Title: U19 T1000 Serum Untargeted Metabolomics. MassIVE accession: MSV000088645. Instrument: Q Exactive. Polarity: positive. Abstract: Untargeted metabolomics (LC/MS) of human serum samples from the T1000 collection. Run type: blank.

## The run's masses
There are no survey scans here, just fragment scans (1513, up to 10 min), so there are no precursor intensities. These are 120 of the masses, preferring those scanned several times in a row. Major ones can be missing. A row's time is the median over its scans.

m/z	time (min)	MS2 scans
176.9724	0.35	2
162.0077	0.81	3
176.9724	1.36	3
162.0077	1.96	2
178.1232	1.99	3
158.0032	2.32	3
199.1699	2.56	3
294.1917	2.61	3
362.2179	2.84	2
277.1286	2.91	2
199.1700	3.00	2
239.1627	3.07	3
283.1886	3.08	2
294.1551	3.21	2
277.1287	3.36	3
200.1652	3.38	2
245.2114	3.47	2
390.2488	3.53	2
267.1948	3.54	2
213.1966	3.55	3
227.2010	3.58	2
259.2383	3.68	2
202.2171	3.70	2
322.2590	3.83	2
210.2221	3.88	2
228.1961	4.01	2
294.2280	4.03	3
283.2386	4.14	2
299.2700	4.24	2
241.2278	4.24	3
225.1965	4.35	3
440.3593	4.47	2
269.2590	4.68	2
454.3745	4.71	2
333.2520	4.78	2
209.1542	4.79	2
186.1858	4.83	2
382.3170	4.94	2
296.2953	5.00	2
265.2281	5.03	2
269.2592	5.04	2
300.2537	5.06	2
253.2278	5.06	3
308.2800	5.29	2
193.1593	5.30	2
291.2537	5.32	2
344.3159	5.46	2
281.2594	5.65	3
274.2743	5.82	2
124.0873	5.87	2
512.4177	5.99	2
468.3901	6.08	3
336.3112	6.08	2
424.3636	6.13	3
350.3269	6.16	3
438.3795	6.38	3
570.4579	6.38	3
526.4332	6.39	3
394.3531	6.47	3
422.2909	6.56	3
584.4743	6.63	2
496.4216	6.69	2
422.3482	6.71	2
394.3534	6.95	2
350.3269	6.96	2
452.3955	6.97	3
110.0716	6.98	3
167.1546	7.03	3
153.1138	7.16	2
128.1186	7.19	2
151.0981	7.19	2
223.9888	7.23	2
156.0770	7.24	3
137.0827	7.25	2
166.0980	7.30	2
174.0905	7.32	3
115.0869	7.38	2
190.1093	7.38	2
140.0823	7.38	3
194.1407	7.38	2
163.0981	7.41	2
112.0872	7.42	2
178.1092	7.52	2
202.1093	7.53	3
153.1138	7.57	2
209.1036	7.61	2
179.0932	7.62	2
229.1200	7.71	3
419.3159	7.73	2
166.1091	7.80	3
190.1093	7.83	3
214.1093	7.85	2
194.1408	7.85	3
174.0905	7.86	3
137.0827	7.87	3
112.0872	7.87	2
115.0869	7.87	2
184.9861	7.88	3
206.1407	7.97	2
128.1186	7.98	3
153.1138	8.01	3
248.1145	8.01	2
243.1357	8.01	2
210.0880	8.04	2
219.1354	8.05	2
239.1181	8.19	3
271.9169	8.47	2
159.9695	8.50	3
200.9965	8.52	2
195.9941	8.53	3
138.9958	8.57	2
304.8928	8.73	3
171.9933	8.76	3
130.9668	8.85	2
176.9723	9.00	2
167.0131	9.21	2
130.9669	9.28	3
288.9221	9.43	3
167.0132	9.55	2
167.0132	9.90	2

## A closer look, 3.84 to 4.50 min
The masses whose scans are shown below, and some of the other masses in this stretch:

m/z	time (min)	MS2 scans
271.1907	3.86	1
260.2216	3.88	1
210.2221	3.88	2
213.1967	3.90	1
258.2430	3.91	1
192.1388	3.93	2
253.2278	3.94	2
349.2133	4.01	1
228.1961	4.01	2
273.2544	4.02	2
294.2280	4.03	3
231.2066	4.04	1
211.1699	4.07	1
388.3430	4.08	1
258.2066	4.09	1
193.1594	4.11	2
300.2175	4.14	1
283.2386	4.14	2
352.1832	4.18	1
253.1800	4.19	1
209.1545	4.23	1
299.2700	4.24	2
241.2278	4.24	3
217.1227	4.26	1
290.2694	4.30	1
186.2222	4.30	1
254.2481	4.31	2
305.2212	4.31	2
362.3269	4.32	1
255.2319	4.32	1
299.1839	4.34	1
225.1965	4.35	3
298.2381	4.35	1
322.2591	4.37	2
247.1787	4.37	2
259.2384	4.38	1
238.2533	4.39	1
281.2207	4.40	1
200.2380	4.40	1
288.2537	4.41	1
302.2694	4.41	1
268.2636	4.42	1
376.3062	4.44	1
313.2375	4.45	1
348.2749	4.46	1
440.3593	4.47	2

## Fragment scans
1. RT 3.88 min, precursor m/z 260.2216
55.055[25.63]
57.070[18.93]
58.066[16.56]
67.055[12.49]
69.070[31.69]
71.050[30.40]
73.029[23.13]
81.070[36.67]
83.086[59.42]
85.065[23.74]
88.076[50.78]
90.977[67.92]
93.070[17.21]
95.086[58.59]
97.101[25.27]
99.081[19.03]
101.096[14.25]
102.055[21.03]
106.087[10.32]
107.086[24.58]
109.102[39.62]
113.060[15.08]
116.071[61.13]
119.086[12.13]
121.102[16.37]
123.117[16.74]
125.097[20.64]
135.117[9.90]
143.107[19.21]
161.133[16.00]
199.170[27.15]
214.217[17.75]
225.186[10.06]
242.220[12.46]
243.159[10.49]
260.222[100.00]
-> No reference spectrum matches. No confident formula. Small ions: 143.107 C8H15O2+, 116.071 C5H10NO2+, 106.087 C4H12NO2+, 102.055 C4H8NO2+, 101.096 C6H13O+, 99.081 C6H11O+, 97.101 C7H13+, 88.076 C4H10NO+, 85.065 C5H9O+, 83.086 C6H11+, 73.029 C3H5O2+, 71.050 C4H7O+, 69.070 C5H9+, 58.066 C3H8N+, 57.070 C4H9+, 55.055 C4H7+.

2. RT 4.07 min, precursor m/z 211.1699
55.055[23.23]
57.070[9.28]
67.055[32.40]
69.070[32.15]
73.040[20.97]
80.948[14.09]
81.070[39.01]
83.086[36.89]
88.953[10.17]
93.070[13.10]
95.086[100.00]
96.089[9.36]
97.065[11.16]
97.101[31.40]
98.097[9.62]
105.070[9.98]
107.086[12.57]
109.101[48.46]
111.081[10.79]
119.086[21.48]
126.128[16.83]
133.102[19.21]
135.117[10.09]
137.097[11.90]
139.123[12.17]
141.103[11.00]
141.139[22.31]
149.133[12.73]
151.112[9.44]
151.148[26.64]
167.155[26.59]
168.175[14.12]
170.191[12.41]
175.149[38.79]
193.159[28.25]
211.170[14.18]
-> Composition C13H23O2+; not identified further. (p = 1.00).
Fragment ions:
  m/z 211.170 C13H23O2+ precursor
  m/z 193.159 C13H21O+ (loss of H2O)
  m/z 175.149 C13H19+ (loss of 2 H2O)
  m/z 151.148 C11H19+ (loss of C2H4O2)
  m/z 151.112 C10H15O+ (loss of C3H8O)
  m/z 149.133 C11H17+ (loss of C2H6O2)
  m/z 137.097 C9H13O+ (loss of C4H10O)
  m/z 135.117 C10H15+ (loss of C3H8O2)
  m/z 133.102 C10H13+
  m/z 111.081 C7H11O+ (loss of C6H12O)
  m/z 109.101 C8H13+ (loss of C5H10O2)
  m/z 107.086 C8H11+ (loss of C5H12O2)
  m/z 105.070 C8H9+
  m/z 97.101 C7H13+ (loss of C6H10O2)
  m/z 97.065 C6H9O+ (loss of C7H14O)
  m/z 95.086 C7H11+ (loss of C6H12O2)
  m/z 93.070 C7H9+ (loss of C6H14O2)
  m/z 83.086 C6H11+ (loss of C7H12O2)
  m/z 81.070 C6H9+ (loss of C7H14O2)
  m/z 69.070 C5H9+ (loss of C8H14O2)
  m/z 67.055 C5H7+ (loss of C8H16O2)
  m/z 57.070 C4H9+ (loss of C9H14O2)
  m/z 55.055 C4H7+ (loss of C9H16O2)

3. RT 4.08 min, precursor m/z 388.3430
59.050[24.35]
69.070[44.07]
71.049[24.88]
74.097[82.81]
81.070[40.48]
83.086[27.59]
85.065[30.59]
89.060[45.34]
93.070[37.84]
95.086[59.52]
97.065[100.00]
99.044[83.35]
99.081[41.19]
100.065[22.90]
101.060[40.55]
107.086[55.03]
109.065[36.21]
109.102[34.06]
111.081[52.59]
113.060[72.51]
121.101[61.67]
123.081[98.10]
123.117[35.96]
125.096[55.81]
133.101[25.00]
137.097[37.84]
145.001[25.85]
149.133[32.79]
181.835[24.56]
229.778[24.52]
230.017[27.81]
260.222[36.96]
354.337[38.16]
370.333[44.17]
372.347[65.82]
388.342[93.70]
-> Composition C22H46NO4+; not identified further. (p = 0.94).
Fragment ions:
  m/z 388.342 C22H46NO4+ precursor
  m/z 370.333 C22H44NO3+ (loss of H2O)
  m/z 260.222 C14H30NO3+ (loss of C8H16O)
  m/z 149.133 C11H17+
  m/z 137.097 C9H13O+
  m/z 133.101 C10H13+
  m/z 125.096 C8H13O+
  m/z 123.117 C9H15+
  m/z 123.081 C8H11O+
  m/z 121.101 C9H13+
  m/z 113.060 C6H9O2+
  m/z 111.081 C7H11O+
  m/z 109.102 C8H13+
  m/z 109.065 C7H9O+
  m/z 107.086 C8H11+
  m/z 101.060 C5H9O2+
  m/z 99.081 C6H11O+
  m/z 99.044 C5H7O2+
  m/z 97.065 C6H9O+
  m/z 95.086 C7H11+
  m/z 93.070 C7H9+
  m/z 85.065 C5H9O+
  m/z 83.086 C6H11+
  m/z 81.070 C6H9+
  m/z 74.097 C4H12N+
  m/z 71.049 C4H7O+
  m/z 69.070 C5H9+
  m/z 59.050 C3H7O+

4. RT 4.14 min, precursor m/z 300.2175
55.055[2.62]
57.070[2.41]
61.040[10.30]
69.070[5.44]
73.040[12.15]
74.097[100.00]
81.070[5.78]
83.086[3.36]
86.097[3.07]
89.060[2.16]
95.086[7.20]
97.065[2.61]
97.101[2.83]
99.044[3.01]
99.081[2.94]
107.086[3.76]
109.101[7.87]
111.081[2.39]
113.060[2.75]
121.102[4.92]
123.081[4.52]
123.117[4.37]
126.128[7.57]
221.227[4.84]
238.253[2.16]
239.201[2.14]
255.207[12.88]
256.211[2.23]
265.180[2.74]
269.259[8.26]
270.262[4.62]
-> Best ion formula, uncertain: C16H30NO4+. (p = 0.84).
Fragment ions:
  m/z 126.128 C8H16N+ (loss of C8H14O4)
  m/z 123.117 C9H15+ (loss of C7H15NO4)
  m/z 123.081 C8H11O+ (loss of C8H19NO3)
  m/z 121.102 C9H13+ (loss of C7H17NO4)
  m/z 109.101 C8H13+ (loss of C8H17NO4)
  m/z 95.086 C7H11+
  m/z 81.070 C6H9+
  m/z 74.097 C4H12N+
  m/z 69.070 C5H9+

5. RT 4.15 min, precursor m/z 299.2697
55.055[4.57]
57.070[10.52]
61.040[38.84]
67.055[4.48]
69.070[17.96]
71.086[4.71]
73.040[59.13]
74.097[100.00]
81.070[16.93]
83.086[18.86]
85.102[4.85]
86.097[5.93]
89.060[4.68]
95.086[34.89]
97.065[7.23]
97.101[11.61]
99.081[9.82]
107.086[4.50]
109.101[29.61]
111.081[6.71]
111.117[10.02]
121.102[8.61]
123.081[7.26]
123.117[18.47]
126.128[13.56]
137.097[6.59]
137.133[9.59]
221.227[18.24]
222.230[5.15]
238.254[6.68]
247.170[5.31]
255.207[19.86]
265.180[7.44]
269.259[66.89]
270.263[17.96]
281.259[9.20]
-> Best ion formula, uncertain: C17H35N2O2+. This ion alone may not settle the call. (p = 0.72).
Fragment ions:
  m/z 281.259 C17H33N2O+ (loss of H2O)
  m/z 269.259 C16H33N2O+ (loss of CH2O)
  m/z 255.207 C14H27N2O2+ (loss of C3H8)
  m/z 238.254 C16H32N+ (loss of CH3NO2)
  m/z 221.227 C16H29+ (loss of CH6N2O2)
  m/z 137.133 C10H17+ (loss of C7H18N2O2)
  m/z 137.097 C9H13O+
  m/z 126.128 C8H16N+ (loss of C9H19NO2)
  m/z 123.117 C9H15+ (loss of C8H20N2O2)
  m/z 123.081 C8H11O+
  m/z 121.102 C9H13+
  m/z 111.117 C8H15+ (loss of C9H20N2O2)
  m/z 111.081 C7H11O+ (loss of C10H24N2O)
  m/z 109.101 C8H13+ (loss of C9H22N2O2)
  m/z 107.086 C8H11+
  m/z 99.081 C6H11O+
  m/z 97.101 C7H13+
  m/z 97.065 C6H9O+
  m/z 95.086 C7H11+
  m/z 86.097 C5H12N+
  m/z 85.102 C6H13+
  m/z 83.086 C6H11+
  m/z 81.070 C6H9+
  m/z 74.097 C4H12N+
  m/z 73.040 C2H5N2O+
  m/z 71.086 C5H11+
  m/z 69.070 C5H9+
  m/z 67.055 C5H7+
  m/z 57.070 C4H9+
  m/z 55.055 C4H7+

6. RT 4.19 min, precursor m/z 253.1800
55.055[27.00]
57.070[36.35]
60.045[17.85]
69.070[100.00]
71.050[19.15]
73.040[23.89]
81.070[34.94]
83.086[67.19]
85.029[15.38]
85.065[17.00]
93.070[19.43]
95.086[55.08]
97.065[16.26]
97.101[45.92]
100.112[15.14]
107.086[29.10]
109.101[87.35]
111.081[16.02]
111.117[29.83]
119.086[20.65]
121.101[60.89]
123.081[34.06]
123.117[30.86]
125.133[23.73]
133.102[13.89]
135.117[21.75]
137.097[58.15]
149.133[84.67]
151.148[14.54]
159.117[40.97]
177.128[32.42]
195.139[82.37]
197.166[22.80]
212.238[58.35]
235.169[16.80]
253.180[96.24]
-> Composition C15H25O3+; not identified further. (p = 0.97).
Fragment ions:
  m/z 253.180 C15H25O3+ precursor
  m/z 235.169 C15H23O2+ (loss of H2O)
  m/z 195.139 C12H19O2+ (loss of C3H6O)
  m/z 177.128 C12H17O+ (loss of C3H8O2)
  m/z 159.117 C12H15+
  m/z 151.148 C11H19+ (loss of C4H6O3)
  m/z 149.133 C11H17+ (loss of C4H8O3)
  m/z 137.097 C9H13O+ (loss of C6H12O2)
  m/z 135.117 C10H15+ (loss of C5H10O3)
  m/z 133.102 C10H13+ (loss of C5H12O3)
  m/z 125.133 C9H17+ (loss of C6H8O3)
  m/z 123.117 C9H15+ (loss of C6H10O3)
  m/z 123.081 C8H11O+ (loss of C7H14O2)
  m/z 121.101 C9H13+ (loss of C6H12O3)
  m/z 119.086 C9H11+ (loss of C6H14O3)
  m/z 111.117 C8H15+ (loss of C7H10O3)
  m/z 111.081 C7H11O+ (loss of C8H14O2)
  m/z 109.101 C8H13+ (loss of C7H12O3)
  m/z 107.086 C8H11+ (loss of C7H14O3)
  m/z 97.101 C7H13+ (loss of C8H12O3)
  m/z 97.065 C6H9O+ (loss of C9H16O2)
  m/z 95.086 C7H11+ (loss of C8H14O3)
  m/z 93.070 C7H9+ (loss of C8H16O3)
  m/z 85.065 C5H9O+ (loss of C10H16O2)
  m/z 85.029 C4H5O2+ (loss of C11H20O)
  m/z 83.086 C6H11+ (loss of C9H14O3)
  m/z 81.070 C6H9+ (loss of C9H16O3)
  m/z 71.050 C4H7O+ (loss of C11H18O2)
  m/z 69.070 C5H9+ (loss of C10H16O3)
  m/z 57.070 C4H9+ (loss of C11H16O3)
  m/z 55.055 C4H7+ (loss of C11H18O3)

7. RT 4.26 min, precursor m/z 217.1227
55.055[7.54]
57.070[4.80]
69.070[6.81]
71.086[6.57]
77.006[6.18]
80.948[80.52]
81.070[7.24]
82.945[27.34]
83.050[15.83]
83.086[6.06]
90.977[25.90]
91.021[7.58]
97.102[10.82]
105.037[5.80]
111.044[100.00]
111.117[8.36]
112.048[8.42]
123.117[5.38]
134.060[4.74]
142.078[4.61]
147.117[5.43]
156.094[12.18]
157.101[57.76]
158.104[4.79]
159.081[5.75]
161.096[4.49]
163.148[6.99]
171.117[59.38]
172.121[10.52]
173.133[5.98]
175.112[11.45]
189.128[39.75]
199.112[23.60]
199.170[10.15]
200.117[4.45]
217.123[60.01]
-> Composition C14H17O2+; not identified further. (p = 0.99).
Fragment ions:
  m/z 217.123 C14H17O2+ precursor
  m/z 199.112 C14H15O+ (loss of H2O)
  m/z 189.128 C13H17O+ (loss of CO)
  m/z 175.112 C12H15O+ (loss of C2H2O)
  m/z 173.133 C13H17+ (loss of CO2)
  m/z 171.117 C13H15+ (loss of CH2O2)
  m/z 161.096 C11H13O+ (loss of C3H4O)
  m/z 159.081 C11H11O+ (loss of C3H6O)
  m/z 157.101 C12H13+ (loss of C2H4O2)
  m/z 156.094 C12H12+•
  m/z 147.117 C11H15+ (loss of C3H2O2)
  m/z 111.044 C6H7O2+ (loss of C8H10)
  m/z 97.102 C7H13+ (loss of C7H4O2)
  m/z 83.086 C6H11+ (loss of C8H6O2)
  m/z 83.050 C5H7O+ (loss of C9H10O)
  m/z 81.070 C6H9+ (loss of C8H8O2)
  m/z 71.086 C5H11+ (loss of C9H6O2)
  m/z 69.070 C5H9+ (loss of C9H8O2)
  m/z 57.070 C4H9+ (loss of C10H8O2)
  m/z 55.055 C4H7+ (loss of C10H10O2)

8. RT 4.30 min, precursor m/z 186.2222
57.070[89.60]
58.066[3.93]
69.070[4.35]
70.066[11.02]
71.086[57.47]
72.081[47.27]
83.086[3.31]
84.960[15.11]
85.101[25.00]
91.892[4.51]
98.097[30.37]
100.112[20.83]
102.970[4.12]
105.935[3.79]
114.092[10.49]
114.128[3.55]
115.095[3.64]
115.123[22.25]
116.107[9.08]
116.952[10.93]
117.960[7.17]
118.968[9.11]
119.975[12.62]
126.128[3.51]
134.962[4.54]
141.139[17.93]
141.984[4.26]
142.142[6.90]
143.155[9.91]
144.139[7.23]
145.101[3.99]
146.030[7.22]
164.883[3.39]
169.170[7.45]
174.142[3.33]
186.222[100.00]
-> Composition C12H28N+; not identified further. (p = 1.00). Likely class: Organonitrogen compounds.
Fragment ions:
  m/z 186.222 C12H28N+ precursor
  m/z 100.112 C6H14N+ (loss of C6H14)
  m/z 85.101 C6H13+ (loss of C6H15N)
  m/z 72.081 C4H10N+ (loss of C8H18)
  m/z 71.086 C5H11+ (loss of C7H17N)
  m/z 69.070 C5H9+
  m/z 58.066 C3H8N+ (loss of C9H20)
  m/z 57.070 C4H9+ (loss of C8H19N)

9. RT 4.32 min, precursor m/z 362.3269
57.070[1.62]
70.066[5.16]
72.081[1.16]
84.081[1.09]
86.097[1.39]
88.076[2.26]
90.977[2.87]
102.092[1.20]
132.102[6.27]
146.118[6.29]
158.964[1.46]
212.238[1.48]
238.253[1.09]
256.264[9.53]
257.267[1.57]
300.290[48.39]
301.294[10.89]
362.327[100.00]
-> Composition C20H44NO4+; not identified further. (p = 1.00). Likely class: Organonitrogen compounds.
Fragment ions:
  m/z 362.327 C20H44NO4+ precursor
  m/z 300.290 C18H38NO2+ (loss of C2H6O2)
  m/z 256.264 C16H34NO+ (loss of C4H10O3)
  m/z 146.118 C7H16NO2+
  m/z 132.102 C6H14NO2+
  m/z 88.076 C4H10NO+
  m/z 70.066 C4H8N+

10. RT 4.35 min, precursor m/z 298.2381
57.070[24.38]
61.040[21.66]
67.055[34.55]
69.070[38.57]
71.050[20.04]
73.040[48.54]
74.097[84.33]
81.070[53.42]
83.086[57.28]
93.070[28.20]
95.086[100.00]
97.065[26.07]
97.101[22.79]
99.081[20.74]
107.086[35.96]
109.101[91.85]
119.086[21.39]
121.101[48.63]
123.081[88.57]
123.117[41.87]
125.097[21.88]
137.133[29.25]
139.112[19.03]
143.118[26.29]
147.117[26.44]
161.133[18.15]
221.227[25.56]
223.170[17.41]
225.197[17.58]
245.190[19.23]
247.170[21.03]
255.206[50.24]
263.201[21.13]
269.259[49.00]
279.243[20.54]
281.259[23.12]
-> Composition C17H32NO3+; not identified further. (p = 0.93).
Fragment ions:
  m/z 263.201 C17H27O2+ (loss of H2O + NH3)
  m/z 245.190 C17H25O+ (loss of 2 H2O + NH3)
  m/z 223.170 C14H23O2+ (loss of C3H9NO)
  m/z 221.227 C16H29+ (loss of CH3NO3)
  m/z 161.133 C12H17+
  m/z 147.117 C11H15+
  m/z 139.112 C9H15O+ (loss of C8H17NO2)
  m/z 137.133 C10H17+ (loss of C7H15NO3)
  m/z 125.097 C8H13O+ (loss of C9H19NO2)
  m/z 123.117 C9H15+ (loss of C8H17NO3)
  m/z 123.081 C8H11O+ (loss of C9H21NO2)
  m/z 121.101 C9H13+ (loss of C8H19NO3)
  m/z 119.086 C9H11+
  m/z 109.101 C8H13+ (loss of C9H19NO3)
  m/z 107.086 C8H11+ (loss of C9H21NO3)
  m/z 99.081 C6H11O+ (loss of C11H21NO2)
  m/z 97.101 C7H13+
  m/z 97.065 C6H9O+
  m/z 95.086 C7H11+
  m/z 93.070 C7H9+
  m/z 83.086 C6H11+
  m/z 81.070 C6H9+
  m/z 71.050 C4H7O+
  m/z 69.070 C5H9+
  m/z 67.055 C5H7+
  m/z 57.070 C4H9+

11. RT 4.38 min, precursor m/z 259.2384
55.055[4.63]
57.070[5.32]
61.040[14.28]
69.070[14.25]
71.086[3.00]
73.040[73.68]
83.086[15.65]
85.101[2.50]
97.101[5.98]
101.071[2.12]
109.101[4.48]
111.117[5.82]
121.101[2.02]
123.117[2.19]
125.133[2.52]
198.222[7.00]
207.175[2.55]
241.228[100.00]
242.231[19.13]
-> Likely formula C14H30N2O2 ([M+H]+, ion C14H31N2O2+). (p = 0.98).
Fragment ions:
  m/z 241.228 C14H29N2O+ (loss of H2O)
  m/z 198.222 C13H28N+ (loss of CH3NO2)
  m/z 111.117 C8H15+ (loss of C6H16N2O2)
  m/z 109.101 C8H13+
  m/z 97.101 C7H13+ (loss of C7H18N2O2)
  m/z 83.086 C6H11+ (loss of C8H20N2O2)
  m/z 73.040 C2H5N2O+ (loss of C12H26O)
  m/z 69.070 C5H9+ (loss of C9H22N2O2)
  m/z 57.070 C4H9+
  m/z 55.055 C4H7+

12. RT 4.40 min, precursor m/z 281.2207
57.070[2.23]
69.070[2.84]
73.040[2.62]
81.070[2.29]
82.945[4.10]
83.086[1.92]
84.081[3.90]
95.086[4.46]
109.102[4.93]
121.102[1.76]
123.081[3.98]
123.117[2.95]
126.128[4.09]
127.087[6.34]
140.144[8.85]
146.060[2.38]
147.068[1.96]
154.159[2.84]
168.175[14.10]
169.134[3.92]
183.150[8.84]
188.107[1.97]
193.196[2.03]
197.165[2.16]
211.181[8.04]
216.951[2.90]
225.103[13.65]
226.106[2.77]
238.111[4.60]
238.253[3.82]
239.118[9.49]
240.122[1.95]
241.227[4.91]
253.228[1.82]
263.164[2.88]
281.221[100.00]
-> Comes out with scan 11, and together they fit one molecule, C14H30N2O2, as [M+H]+ there and [M+Na]+ here. So this ion is probably C14H30N2NaO2+.
Fragment ions:
  m/z 281.221 C14H30N2NaO2+ precursor
  m/z 241.227 C14H29N2O+ (loss of HNaO)
  m/z 211.181 C12H23N2O+
  m/z 197.165 C11H21N2O+
  m/z 193.196 C14H25+
  m/z 183.150 C10H19N2O+
  m/z 169.134 C9H17N2O+
  m/z 168.175 C11H22N+ (loss of C3H8NNaO2)
  m/z 154.159 C10H20N+ (loss of C4H10NNaO2)
  m/z 140.144 C9H18N+ (loss of C5H12NNaO2)
  m/z 127.087 C6H11N2O+
  m/z 126.128 C8H16N+ (loss of C6H14NNaO2)
  m/z 123.117 C9H15+
  m/z 123.081 C8H11O+
  m/z 121.102 C9H13+
  m/z 109.102 C8H13+
  m/z 95.086 C7H11+
  m/z 84.081 C5H10N+ (loss of C9H20NNaO2)
  m/z 83.086 C6H11+ (loss of C8H19N2NaO2)
  m/z 81.070 C6H9+
  m/z 73.040 C2H5N2O+
  m/z 69.070 C5H9+
  m/z 57.070 C4H9+

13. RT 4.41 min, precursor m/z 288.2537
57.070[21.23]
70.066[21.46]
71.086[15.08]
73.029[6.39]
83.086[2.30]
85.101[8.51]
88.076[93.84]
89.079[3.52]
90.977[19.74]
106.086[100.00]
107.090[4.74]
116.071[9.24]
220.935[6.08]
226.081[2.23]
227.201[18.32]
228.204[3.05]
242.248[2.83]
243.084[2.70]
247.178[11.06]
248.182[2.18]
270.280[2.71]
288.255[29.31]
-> Best ion formula, uncertain: C16H34NO3+. This spectrum alone may not be enough to confirm it. (p = 0.81).
Fragment ions:
  m/z 288.255 C16H34NO3+ precursor
  m/z 227.201 C14H27O2+ (loss of C2H7NO)
  m/z 116.071 C5H10NO2+ (loss of C11H24O)
  m/z 106.086 C4H12NO2+ (loss of C12H22O)
  m/z 88.076 C4H10NO+
  m/z 85.101 C6H13+
  m/z 73.029 C3H5O2+
  m/z 71.086 C5H11+
  m/z 70.066 C4H8N+
  m/z 57.070 C4H9+
Chance of each structure for C16H33NO3 [M+H]+:
  Lauryl diethanolamide, CCCCCCCCCCCC(=O)N(CCO)CCO: 39%
  other: 61%

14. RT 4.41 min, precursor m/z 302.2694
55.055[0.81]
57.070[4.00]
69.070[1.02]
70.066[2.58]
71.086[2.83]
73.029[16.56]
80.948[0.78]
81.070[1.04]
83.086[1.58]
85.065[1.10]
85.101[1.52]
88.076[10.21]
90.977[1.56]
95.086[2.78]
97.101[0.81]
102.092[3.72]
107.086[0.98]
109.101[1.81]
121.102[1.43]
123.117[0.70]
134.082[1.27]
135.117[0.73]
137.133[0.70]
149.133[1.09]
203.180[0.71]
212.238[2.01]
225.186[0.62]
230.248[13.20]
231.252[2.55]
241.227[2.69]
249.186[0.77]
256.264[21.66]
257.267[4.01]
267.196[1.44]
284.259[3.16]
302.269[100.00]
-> Likely formula C17H35NO3 ([M+H]+, ion C17H36NO3+). (p = 0.73).
Fragment ions:
  m/z 302.269 C17H36NO3+ precursor
  m/z 284.259 C17H34NO2+ (loss of H2O)
  m/z 256.264 C16H34NO+ (loss of CH2O2)
  m/z 230.248 C14H32NO+ (loss of C3H4O2)
  m/z 212.238 C14H30N+ (loss of C3H6O3)
  m/z 149.133 C11H17+
  m/z 134.082 C5H12NO3+ (loss of C12H24)
  m/z 121.102 C9H13+
  m/z 109.101 C8H13+
  m/z 107.086 C8H11+
  m/z 102.092 C5H12NO+
  m/z 95.086 C7H11+
  m/z 88.076 C4H10NO+
  m/z 85.101 C6H13+
  m/z 85.065 C5H9O+
  m/z 83.086 C6H11+
  m/z 81.070 C6H9+
  m/z 73.029 C3H5O2+
  m/z 71.086 C5H11+
  m/z 70.066 C4H8N+
  m/z 69.070 C5H9+
  m/z 57.070 C4H9+

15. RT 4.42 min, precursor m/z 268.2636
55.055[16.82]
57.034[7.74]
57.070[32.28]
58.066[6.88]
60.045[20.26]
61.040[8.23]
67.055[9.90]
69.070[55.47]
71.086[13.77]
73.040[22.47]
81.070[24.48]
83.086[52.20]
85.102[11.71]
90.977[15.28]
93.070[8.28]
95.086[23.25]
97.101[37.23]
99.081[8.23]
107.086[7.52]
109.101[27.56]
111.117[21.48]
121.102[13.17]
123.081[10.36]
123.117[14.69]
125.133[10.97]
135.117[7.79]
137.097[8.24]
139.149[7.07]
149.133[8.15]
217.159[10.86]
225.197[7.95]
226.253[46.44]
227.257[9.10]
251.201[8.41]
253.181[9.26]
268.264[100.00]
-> Composition C17H34NO+; not identified further. (p = 0.99).
Fragment ions:
  m/z 268.264 C17H34NO+ precursor
  m/z 226.253 C15H32N+ (loss of C2H2O)
  m/z 139.149 C10H19+ (loss of C7H15NO)
  m/z 137.097 C9H13O+
  m/z 135.117 C10H15+
  m/z 125.133 C9H17+ (loss of C8H17NO)
  m/z 123.117 C9H15+ (loss of C8H19NO)
  m/z 123.081 C8H11O+
  m/z 121.102 C9H13+
  m/z 111.117 C8H15+ (loss of C9H19NO)
  m/z 109.101 C8H13+ (loss of C9H21NO)
  m/z 107.086 C8H11+
  m/z 99.081 C6H11O+ (loss of C11H23N)
  m/z 97.101 C7H13+ (loss of C10H21NO)
  m/z 95.086 C7H11+ (loss of C10H23NO)
  m/z 93.070 C7H9+
  m/z 85.102 C6H13+ (loss of C11H21NO)
  m/z 83.086 C6H11+ (loss of C11H23NO)
  m/z 81.070 C6H9+ (loss of C11H25NO)
  m/z 71.086 C5H11+ (loss of C12H23NO)
  m/z 69.070 C5H9+ (loss of C12H25NO)
  m/z 67.055 C5H7+
  m/z 60.045 C2H6NO+
  m/z 58.066 C3H8N+
  m/z 57.070 C4H9+
  m/z 57.034 C3H5O+
  m/z 55.055 C4H7+

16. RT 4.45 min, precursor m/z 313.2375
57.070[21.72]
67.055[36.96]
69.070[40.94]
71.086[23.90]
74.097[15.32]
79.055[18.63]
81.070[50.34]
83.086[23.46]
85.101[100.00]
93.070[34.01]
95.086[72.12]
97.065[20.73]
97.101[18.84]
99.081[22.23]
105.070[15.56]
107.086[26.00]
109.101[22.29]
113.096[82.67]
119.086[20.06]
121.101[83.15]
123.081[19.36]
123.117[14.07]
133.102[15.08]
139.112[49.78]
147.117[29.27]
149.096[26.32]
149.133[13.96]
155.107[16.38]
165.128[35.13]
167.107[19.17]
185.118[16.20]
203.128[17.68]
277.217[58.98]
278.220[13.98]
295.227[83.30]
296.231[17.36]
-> Composition C18H33O4+; not identified further. (p = 0.99).
Fragment ions:
  m/z 295.227 C18H31O3+ (loss of H2O)
  m/z 277.217 C18H29O2+ (loss of 2 H2O)
  m/z 203.128 C10H19O4+ (loss of C8H14)
  m/z 185.118 C10H17O3+ (loss of C8H16O)
  m/z 167.107 C10H15O2+ (loss of C8H18O2)
  m/z 165.128 C11H17O+ (loss of C7H16O3)
  m/z 155.107 C9H15O2+ (loss of C9H18O2)
  m/z 149.133 C11H17+ (loss of C7H16O4)
  m/z 149.096 C10H13O+
  m/z 147.117 C11H15+
  m/z 139.112 C9H15O+ (loss of C9H18O3)
  m/z 133.102 C10H13+
  m/z 123.117 C9H15+ (loss of C9H18O4)
  m/z 123.081 C8H11O+ (loss of C10H22O3)
  m/z 121.101 C9H13+ (loss of C9H20O4)
  m/z 119.086 C9H11+
  m/z 113.096 C7H13O+
  m/z 109.101 C8H13+
  m/z 107.086 C8H11+
  m/z 105.070 C8H9+
  m/z 99.081 C6H11O+
  m/z 97.101 C7H13+
  m/z 97.065 C6H9O+
  m/z 95.086 C7H11+
  m/z 93.070 C7H9+
  m/z 85.101 C6H13+
  m/z 83.086 C6H11+
  m/z 81.070 C6H9+
  m/z 79.055 C6H7+
  m/z 71.086 C5H11+
  m/z 69.070 C5H9+
  m/z 67.055 C5H7+
  m/z 57.070 C4H9+

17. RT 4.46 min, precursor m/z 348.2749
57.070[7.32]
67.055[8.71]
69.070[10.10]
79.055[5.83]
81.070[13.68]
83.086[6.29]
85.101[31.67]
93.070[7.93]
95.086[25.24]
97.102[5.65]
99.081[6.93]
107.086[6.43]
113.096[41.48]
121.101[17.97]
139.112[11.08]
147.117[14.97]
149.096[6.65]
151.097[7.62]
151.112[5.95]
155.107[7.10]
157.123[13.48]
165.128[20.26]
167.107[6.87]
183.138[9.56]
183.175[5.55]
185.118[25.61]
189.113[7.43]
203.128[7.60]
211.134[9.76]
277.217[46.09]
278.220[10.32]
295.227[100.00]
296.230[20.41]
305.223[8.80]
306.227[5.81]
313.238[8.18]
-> A weak lead: FA 18:1;O3, C18H34O5, [M+NH4]+. (p = 0.57).
Fragment ions:
  m/z 313.238 C18H33O4+ (loss of H2O + NH3)
  m/z 295.227 C18H31O3+ (loss of 2 H2O + NH3)
  m/z 277.217 C18H29O2+
  m/z 203.128 C10H19O4+ (loss of C8H19NO)
  m/z 189.113 C9H17O4+ (loss of C9H21NO)
  m/z 185.118 C10H17O3+
  m/z 183.175 C12H23O+ (loss of C6H15NO4)
  m/z 183.138 C11H19O2+
  m/z 167.107 C10H15O2+
  m/z 165.128 C11H17O+
  m/z 157.123 C9H17O2+ (loss of C9H21NO3)
  m/z 155.107 C9H15O2+
  m/z 151.112 C10H15O+
  m/z 151.097 C6H15O4+ (loss of C12H23NO)
  m/z 149.096 C10H13O+
  m/z 147.117 C11H15+
  m/z 139.112 C9H15O+
  m/z 121.101 C9H13+
  m/z 113.096 C7H13O+
  m/z 107.086 C8H11+
  m/z 99.081 C6H11O+
  m/z 97.102 C7H13+
  m/z 95.086 C7H11+
  m/z 93.070 C7H9+
  m/z 85.101 C6H13+
  m/z 83.086 C6H11+
  m/z 81.070 C6H9+
  m/z 79.055 C6H7+
  m/z 69.070 C5H9+
  m/z 67.055 C5H7+
  m/z 57.070 C4H9+

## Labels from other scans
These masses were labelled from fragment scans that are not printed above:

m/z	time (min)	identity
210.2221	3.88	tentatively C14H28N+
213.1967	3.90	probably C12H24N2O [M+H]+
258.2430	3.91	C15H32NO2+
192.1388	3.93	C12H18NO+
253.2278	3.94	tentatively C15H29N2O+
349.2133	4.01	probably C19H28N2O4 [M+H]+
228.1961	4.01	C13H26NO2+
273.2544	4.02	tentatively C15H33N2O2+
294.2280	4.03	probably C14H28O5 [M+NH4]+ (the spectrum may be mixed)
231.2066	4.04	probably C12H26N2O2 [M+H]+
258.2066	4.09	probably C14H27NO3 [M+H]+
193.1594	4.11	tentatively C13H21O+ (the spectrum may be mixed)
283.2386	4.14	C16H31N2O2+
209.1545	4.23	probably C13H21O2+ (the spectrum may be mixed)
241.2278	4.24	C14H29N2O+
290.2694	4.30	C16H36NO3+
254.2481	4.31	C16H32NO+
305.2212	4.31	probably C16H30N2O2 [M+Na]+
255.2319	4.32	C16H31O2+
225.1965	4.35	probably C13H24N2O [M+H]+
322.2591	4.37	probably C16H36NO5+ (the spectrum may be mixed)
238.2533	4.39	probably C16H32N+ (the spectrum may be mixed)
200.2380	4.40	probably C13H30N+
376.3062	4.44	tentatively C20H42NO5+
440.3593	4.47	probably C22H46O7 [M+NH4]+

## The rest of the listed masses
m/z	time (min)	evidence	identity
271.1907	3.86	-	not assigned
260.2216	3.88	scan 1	not assigned
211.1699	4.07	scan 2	C13H23O2+
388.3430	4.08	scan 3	C22H46NO4+
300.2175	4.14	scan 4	tentatively C16H30NO4+
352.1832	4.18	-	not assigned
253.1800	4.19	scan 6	C15H25O3+
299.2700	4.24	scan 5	tentatively C17H35N2O2+
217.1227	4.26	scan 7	C14H17O2+
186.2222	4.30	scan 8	C12H28N+
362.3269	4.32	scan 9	C20H44NO4+
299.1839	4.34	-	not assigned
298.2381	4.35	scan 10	C17H32NO3+
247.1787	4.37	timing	probably [M+Na]+ of the molecule that gives 225.1965 (C13H24N2O)
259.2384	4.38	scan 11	probably C14H30N2O2 [M+H]+
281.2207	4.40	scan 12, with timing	probably [M+Na]+ of the molecule that gives 259.2384 (C14H30N2O2)
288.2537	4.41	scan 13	tentatively C16H34NO3+
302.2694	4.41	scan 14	probably C17H35NO3 [M+H]+
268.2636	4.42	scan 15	C17H34NO+
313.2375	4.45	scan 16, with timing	probably [M+H-H2O]+ of the molecule that gives 348.2749 (tentatively FA 18:1;O3)
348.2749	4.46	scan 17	tentatively FA 18:1;O3, C18H34O5 [M+NH4]+

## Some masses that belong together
- At 4.35 min, 2 masses probably come from one molecule, C13H24N2O: 225.1965 [M+H]+ and 247.1787 [M+Na]+.
- At 4.38 min, 2 masses probably come from one molecule, C14H30N2O2: 259.2384 [M+H]+ and 281.2207 [M+Na]+.
- At 4.46 min, 2 masses probably come from one molecule, tentatively FA 18:1;O3 (C18H34O5): 348.2749 [M+NH4]+ and 313.2375 [M+H-H2O]+.